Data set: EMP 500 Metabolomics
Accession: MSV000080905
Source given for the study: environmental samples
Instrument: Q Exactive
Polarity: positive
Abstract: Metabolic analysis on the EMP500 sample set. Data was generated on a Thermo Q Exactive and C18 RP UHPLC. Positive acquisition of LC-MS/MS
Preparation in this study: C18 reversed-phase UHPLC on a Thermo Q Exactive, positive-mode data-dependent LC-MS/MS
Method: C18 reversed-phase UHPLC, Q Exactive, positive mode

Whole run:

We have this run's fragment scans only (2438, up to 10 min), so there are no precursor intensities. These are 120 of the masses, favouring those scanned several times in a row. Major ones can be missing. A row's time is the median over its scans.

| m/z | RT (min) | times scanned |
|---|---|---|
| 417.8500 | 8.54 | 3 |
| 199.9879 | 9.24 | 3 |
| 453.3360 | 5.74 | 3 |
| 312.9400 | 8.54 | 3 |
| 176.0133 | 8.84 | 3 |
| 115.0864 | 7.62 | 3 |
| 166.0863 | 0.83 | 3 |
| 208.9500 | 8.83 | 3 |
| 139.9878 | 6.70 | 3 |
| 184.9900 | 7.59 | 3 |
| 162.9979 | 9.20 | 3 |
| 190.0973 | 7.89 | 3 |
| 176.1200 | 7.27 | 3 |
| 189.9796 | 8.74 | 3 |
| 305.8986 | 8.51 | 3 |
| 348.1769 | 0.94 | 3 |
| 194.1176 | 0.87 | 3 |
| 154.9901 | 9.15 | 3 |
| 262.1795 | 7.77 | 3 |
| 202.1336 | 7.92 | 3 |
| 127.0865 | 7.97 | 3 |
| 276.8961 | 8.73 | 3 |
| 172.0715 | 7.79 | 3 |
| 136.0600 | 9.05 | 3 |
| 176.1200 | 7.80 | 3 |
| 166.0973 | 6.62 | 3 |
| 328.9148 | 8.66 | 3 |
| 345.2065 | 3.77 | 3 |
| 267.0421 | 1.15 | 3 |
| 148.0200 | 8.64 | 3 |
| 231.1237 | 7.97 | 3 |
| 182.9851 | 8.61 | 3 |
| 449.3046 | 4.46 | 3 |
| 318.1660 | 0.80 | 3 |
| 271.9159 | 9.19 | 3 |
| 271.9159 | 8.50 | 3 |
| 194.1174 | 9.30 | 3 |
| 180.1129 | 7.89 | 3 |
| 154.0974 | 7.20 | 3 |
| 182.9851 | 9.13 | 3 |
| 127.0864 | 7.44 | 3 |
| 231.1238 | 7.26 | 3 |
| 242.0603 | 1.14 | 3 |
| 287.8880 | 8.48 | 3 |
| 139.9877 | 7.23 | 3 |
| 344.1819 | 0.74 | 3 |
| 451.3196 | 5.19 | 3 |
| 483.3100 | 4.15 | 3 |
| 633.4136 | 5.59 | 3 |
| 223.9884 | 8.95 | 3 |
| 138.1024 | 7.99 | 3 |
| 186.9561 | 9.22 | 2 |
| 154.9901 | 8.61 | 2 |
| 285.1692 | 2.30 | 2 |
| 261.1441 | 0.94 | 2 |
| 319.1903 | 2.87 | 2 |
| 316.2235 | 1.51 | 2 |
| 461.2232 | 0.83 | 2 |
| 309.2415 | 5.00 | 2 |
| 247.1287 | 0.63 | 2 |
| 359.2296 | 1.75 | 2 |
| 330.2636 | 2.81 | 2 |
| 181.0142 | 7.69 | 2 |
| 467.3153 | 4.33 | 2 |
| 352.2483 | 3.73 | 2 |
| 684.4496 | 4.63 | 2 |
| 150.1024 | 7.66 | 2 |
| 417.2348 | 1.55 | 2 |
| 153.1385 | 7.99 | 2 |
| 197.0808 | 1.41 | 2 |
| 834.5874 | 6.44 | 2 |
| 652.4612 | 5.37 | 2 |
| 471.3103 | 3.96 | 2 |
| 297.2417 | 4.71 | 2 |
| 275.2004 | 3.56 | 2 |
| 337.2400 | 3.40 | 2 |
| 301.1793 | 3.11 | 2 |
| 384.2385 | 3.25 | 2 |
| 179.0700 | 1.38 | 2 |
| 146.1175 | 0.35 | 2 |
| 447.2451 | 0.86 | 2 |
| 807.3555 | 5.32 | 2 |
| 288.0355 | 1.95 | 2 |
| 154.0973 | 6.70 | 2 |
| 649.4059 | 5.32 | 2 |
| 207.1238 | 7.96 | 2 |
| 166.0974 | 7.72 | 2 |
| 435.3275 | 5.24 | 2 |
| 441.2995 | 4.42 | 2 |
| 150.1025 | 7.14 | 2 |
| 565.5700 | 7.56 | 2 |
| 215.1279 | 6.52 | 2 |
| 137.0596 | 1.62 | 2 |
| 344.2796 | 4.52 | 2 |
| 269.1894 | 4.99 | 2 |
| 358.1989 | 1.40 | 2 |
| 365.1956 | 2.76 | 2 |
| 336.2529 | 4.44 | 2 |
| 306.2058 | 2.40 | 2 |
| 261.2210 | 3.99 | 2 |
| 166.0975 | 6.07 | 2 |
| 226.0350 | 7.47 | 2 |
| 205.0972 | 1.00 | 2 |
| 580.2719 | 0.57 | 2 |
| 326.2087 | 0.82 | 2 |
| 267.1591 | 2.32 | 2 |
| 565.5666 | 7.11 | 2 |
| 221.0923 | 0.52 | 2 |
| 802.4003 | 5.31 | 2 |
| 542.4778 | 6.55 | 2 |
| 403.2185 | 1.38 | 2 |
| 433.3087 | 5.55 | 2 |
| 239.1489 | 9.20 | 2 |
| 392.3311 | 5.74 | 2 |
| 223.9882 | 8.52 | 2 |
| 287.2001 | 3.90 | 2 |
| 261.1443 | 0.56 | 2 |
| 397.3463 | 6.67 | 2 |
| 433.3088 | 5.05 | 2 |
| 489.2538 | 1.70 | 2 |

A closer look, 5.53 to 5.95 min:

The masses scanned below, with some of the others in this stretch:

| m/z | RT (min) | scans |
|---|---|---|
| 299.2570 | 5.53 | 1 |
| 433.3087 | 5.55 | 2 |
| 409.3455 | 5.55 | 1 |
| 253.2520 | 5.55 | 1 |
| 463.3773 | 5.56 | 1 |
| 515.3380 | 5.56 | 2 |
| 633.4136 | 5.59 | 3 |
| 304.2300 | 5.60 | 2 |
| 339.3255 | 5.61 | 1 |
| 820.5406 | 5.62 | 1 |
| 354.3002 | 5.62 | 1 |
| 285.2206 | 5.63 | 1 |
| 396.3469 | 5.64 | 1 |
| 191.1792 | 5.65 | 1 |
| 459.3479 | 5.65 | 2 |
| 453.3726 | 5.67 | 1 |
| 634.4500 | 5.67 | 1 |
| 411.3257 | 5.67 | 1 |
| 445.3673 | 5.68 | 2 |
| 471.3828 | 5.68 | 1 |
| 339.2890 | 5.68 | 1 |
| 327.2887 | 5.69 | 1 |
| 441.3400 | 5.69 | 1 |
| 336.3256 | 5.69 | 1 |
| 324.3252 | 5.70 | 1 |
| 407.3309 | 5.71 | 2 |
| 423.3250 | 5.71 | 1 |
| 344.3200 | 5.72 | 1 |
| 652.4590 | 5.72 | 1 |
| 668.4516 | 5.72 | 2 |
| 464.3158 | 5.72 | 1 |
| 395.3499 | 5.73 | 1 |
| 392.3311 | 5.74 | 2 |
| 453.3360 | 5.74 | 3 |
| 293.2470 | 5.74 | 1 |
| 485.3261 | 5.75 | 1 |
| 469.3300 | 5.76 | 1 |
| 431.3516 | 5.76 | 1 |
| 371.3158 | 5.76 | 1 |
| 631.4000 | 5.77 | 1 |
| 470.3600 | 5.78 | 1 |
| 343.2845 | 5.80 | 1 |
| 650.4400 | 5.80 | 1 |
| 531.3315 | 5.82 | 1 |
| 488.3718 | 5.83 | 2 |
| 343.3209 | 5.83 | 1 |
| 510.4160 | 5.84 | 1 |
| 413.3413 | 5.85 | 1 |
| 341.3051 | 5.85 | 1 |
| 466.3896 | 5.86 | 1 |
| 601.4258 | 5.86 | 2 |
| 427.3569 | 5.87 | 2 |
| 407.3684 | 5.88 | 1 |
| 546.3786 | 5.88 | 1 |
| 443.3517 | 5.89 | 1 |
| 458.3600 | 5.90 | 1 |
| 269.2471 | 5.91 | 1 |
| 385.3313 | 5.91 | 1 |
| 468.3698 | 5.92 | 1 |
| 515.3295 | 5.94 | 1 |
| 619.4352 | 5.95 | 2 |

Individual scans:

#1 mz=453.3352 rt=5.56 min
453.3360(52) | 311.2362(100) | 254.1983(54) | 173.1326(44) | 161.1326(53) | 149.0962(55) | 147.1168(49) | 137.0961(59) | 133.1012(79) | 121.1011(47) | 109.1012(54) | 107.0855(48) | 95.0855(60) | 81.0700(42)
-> The ion is C30H45O3+.

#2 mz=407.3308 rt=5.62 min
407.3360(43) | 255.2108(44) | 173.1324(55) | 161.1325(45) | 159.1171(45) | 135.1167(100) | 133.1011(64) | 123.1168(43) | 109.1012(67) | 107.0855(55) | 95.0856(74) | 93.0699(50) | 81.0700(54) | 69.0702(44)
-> Tentative composition C29H43O+.

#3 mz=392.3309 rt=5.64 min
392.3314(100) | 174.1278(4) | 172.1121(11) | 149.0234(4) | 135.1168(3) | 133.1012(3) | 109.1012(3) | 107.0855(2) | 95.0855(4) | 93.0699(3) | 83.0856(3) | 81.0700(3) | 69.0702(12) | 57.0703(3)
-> By mass alone: 174.1278 C12H16N+, 172.1121 C12H14N+, 95.0855 C7H11+, 83.0856 C6H11+, 69.0702 C5H9+. Candidate ion formulas, none certain: C28H42N+, score 0.84.

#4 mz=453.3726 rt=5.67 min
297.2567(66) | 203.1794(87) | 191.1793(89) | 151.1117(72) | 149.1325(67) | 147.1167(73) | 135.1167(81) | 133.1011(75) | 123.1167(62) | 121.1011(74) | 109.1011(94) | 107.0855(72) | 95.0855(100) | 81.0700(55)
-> The ion is C31H49O2+. Likely class: Prenol lipids.

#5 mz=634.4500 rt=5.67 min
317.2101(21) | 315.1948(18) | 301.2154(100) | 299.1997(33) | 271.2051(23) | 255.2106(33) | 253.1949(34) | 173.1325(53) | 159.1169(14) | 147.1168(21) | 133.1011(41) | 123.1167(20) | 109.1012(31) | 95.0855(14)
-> Tentative composition C31H65NNaO10+. This ion alone may not settle the call.

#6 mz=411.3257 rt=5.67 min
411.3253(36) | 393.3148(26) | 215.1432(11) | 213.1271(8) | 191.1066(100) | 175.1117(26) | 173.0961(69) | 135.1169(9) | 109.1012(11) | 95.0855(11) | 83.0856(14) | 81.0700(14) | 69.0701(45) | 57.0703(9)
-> The ion is C28H43O2+.

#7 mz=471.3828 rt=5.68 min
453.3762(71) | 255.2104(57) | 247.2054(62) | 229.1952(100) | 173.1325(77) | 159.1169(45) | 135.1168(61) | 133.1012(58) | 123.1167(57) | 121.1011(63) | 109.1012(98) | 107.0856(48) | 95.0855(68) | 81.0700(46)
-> Likely formula C31H50O3 ([M+H]+, ion C31H51O3+).
Structure candidates for C31H50O3 [M+H]+, most likely first: Eburicoic acid, C=C(CCC(C(=O)O)C1CCC2(C)C3=C(CCC12C)C1(C)CCC(O)C(C)(C)C1CC3)C(C)C: 0.31; COC(=O)C(CCC=C(C)C)C1CCC2(C)C3=C(CCC12C)C1(C)CCC(O)C(C)(C)C1CC3: 0.15; C=C(CCC(OC=O)C1CCC2(C)C3=C(CCC12C)C1(C)CCC(O)C(C)(C)C1CC3)C(C)C: 0.05; none of these: 0.49

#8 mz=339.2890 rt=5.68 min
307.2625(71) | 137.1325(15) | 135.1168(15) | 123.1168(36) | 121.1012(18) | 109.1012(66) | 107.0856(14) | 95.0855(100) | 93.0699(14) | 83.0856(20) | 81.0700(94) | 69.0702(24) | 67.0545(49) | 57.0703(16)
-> The ion is C21H39O3+. Likely class: Glycerolipids.

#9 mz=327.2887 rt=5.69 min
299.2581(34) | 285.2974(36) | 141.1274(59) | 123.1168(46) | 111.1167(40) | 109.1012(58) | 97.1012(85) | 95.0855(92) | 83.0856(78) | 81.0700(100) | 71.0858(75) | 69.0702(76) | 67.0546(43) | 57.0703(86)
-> Neutral losses: C2H4 to 299.2581. Likely formula C20H38O3 ([M+H]+, ion C20H39O3+).
Structure candidates for C20H38O3 [M+H]+, most likely first: ethyl 8-(3-octyloxiran-2-yl)octanoate, CCCCCCCCC1OC1CCCCCCCC(=O)OCC: 0.15; none of these: 0.85

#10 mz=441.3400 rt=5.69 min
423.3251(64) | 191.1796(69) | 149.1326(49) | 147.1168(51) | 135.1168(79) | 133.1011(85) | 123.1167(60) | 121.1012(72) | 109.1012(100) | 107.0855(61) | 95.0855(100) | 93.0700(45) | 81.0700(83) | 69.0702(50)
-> By mass alone: 123.1167 C9H15+, 109.1012 C8H13+, 107.0855 C8H11+, 95.0855 C7H11+, 81.0700 C6H9+. Candidate ion formulas, none certain: C26H49O3S+, score 0.21.

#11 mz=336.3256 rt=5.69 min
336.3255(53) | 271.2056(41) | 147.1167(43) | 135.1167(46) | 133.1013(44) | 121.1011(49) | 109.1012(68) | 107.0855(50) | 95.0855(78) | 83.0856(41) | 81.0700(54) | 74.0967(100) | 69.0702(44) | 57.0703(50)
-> Tentative composition C22H42NO+. This ion alone may not settle the call.

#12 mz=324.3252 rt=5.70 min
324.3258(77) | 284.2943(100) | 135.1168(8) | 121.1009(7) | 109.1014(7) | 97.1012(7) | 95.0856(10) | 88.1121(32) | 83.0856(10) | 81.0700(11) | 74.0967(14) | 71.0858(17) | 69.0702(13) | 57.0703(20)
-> The ion is C21H42NO+.

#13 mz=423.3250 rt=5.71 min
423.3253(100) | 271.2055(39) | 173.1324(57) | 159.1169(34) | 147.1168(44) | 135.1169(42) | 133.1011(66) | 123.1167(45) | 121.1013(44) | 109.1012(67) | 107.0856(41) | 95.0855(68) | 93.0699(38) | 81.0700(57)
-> The ion is C29H43O2+.

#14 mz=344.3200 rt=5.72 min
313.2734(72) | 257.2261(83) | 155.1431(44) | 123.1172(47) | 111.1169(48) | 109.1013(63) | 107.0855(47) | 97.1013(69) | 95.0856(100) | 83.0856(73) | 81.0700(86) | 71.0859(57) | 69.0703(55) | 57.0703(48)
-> By mass alone: 109.1013 C8H13+, 97.1013 C7H13+, 95.0856 C7H11+, 83.0856 C6H11+, 81.0700 C6H9+.

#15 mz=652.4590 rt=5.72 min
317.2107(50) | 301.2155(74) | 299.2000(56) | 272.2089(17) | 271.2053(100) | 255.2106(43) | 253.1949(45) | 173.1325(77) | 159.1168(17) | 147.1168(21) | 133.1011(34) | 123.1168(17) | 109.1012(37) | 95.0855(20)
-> Likely formula C40H58O6 ([M+NH4]+, ion C40H62NO6+).

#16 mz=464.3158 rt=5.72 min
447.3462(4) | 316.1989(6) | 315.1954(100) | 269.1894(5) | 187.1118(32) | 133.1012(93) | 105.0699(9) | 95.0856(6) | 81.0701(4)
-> Likely formula C30H38O3 ([M+NH4]+, ion C30H42NO3+).

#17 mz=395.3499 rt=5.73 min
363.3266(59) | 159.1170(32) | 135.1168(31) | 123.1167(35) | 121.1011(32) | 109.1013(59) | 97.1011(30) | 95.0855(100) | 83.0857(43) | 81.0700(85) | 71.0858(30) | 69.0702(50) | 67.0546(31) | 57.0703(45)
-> The ion is C25H47O3+.

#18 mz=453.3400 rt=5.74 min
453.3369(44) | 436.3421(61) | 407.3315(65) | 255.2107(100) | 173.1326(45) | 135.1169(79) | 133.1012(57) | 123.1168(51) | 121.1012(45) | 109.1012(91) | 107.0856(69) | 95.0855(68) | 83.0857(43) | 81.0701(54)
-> By mass alone: 123.1168 C9H15+, 109.1012 C8H13+, 107.0856 C8H11+, 95.0855 C7H11+, 81.0701 C6H9+.

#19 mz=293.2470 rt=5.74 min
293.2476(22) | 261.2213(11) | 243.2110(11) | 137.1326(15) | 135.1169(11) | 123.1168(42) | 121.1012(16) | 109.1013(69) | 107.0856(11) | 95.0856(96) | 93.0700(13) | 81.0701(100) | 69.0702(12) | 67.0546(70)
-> Neutral losses: CH4O to 261.2213. Tentatively the lipid FA 18:3 methyl ester (C19H32O2, [M+H]+).

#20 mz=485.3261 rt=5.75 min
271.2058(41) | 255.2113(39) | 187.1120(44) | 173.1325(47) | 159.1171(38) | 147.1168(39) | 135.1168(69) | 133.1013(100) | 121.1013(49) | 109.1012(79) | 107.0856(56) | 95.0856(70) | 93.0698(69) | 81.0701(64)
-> The ion is C30H45O5+.

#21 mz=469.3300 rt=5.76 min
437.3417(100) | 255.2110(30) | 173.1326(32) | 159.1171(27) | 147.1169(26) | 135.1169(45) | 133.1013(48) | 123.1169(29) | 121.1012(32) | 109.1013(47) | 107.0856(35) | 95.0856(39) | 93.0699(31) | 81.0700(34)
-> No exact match. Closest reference: a known compound, CC(=CCCC(C)C1CCC2(C)C3=CCC4C(C)(C)C(=O)CCC4(C)C3CCC12C)C(=O)O ([M+H]+ 455.3520), shifted by +13.9793 (+O -H2). Ion C30H45O4+, neutral C30H44O4. The formula is firmer than the structure.

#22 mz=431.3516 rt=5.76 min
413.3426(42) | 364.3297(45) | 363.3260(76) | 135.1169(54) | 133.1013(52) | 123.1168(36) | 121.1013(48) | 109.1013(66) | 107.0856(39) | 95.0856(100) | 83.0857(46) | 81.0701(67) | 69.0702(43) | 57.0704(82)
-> The ion is C28H47O3+.

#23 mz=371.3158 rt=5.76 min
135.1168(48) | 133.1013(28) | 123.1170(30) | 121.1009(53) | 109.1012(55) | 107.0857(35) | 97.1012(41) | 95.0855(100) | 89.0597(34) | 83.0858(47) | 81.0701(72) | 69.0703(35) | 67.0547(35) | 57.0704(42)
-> By mass alone: 109.1012 C8H13+, 95.0855 C7H11+, 83.0858 C6H11+, 81.0701 C6H9+, 57.0704 C4H9+.

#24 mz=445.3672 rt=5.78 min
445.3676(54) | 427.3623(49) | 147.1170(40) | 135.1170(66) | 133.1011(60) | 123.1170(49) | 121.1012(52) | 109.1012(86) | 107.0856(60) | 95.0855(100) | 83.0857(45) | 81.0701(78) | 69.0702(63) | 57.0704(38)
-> By mass alone: 109.1012 C8H13+, 107.0856 C8H11+, 95.0855 C7H11+, 81.0701 C6H9+, 69.0702 C5H9+. Candidate ion formulas, none certain: C29H49O3+, score 0.87.

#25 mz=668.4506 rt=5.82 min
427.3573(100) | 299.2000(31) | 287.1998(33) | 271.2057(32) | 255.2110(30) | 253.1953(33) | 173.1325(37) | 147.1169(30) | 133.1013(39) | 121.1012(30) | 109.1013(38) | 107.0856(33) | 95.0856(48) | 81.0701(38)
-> Tentative composition C40H62NO7+.

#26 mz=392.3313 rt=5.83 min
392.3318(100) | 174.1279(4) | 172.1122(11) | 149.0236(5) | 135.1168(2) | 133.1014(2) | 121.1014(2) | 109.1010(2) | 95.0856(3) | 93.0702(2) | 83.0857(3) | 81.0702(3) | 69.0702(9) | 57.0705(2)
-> By mass alone: 174.1279 C12H16N+, 172.1122 C12H14N+, 83.0857 C6H11+, 81.0702 C6H9+, 69.0702 C5H9+.

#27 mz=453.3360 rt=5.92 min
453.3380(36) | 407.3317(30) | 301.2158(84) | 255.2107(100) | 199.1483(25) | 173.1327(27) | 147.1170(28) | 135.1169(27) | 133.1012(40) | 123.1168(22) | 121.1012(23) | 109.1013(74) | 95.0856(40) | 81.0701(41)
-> The ion is C30H45O3+.

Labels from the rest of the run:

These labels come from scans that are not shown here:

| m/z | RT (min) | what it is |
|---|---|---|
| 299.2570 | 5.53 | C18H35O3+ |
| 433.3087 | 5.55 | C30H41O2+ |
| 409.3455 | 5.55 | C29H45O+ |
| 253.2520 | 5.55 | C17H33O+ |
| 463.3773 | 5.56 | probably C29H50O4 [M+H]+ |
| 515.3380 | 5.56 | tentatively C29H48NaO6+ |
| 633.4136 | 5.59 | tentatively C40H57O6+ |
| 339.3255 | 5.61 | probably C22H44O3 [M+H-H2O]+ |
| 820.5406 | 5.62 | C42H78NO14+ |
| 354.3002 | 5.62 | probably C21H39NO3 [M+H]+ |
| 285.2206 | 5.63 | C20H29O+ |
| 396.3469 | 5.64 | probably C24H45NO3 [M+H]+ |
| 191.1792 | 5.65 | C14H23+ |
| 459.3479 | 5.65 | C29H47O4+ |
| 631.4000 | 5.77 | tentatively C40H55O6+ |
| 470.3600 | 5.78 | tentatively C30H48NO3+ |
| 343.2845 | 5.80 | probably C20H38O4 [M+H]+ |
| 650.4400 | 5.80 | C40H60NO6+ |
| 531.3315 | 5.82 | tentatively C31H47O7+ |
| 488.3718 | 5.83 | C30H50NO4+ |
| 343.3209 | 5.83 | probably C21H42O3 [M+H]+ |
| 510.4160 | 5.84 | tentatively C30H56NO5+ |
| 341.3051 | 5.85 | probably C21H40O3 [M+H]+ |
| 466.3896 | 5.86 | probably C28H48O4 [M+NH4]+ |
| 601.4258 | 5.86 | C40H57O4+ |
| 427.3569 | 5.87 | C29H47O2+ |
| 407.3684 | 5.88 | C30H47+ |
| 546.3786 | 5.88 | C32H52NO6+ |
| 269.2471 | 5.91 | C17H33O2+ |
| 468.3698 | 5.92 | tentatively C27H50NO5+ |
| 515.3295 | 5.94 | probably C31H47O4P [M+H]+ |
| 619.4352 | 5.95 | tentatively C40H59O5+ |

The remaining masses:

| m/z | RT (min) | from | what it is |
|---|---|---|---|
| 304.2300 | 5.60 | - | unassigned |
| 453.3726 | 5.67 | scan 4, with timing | probably [M+H-H2O]+ of the molecule that gives 471.3828 (C31H50O3) |
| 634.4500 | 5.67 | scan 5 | tentatively C31H65NNaO10+ |
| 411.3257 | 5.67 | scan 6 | C28H43O2+ |
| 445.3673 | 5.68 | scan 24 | unassigned |
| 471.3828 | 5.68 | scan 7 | probably C31H50O3 [M+H]+ |
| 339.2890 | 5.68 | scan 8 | C21H39O3+ |
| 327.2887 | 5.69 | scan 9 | probably C20H38O3 [M+H]+ |
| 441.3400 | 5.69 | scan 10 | unassigned |
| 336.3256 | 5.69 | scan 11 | tentatively C22H42NO+ |
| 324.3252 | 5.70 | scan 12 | C21H42NO+ |
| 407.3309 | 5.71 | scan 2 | tentatively C29H43O+ |
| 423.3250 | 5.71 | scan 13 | C29H43O2+ |
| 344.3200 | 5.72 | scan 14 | unassigned |
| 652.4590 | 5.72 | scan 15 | probably C40H58O6 [M+NH4]+ |
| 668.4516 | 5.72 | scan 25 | tentatively C40H62NO7+ |
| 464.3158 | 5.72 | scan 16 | probably C30H38O3 [M+NH4]+ |
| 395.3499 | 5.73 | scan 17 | C25H47O3+ |
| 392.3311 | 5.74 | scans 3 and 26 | unassigned |
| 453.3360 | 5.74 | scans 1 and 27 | C30H45O3+ |
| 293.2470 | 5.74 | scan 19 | tentatively FA 18:3 methyl ester, C19H32O2 [M+H]+ |
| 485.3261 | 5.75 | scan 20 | C30H45O5+ |
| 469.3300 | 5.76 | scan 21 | probably C30H44O4 [M+H]+ |
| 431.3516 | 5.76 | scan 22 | C28H47O3+ |
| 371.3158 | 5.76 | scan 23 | unassigned |
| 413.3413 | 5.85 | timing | probably [M+H-2H2O]+ of the molecule that gives 466.3896 (C28H48O4) |
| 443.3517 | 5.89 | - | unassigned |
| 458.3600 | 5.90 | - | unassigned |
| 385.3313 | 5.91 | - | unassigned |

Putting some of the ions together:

- At 5.68 min, 2 masses probably come from one molecule, C31H50O3: 471.3828 [M+H]+ and 453.3726 [M+H-H2O]+.
- At 5.86 min, 2 masses probably come from one molecule, C28H48O4: 466.3896 [M+NH4]+ and 413.3413 [M+H-2H2O]+.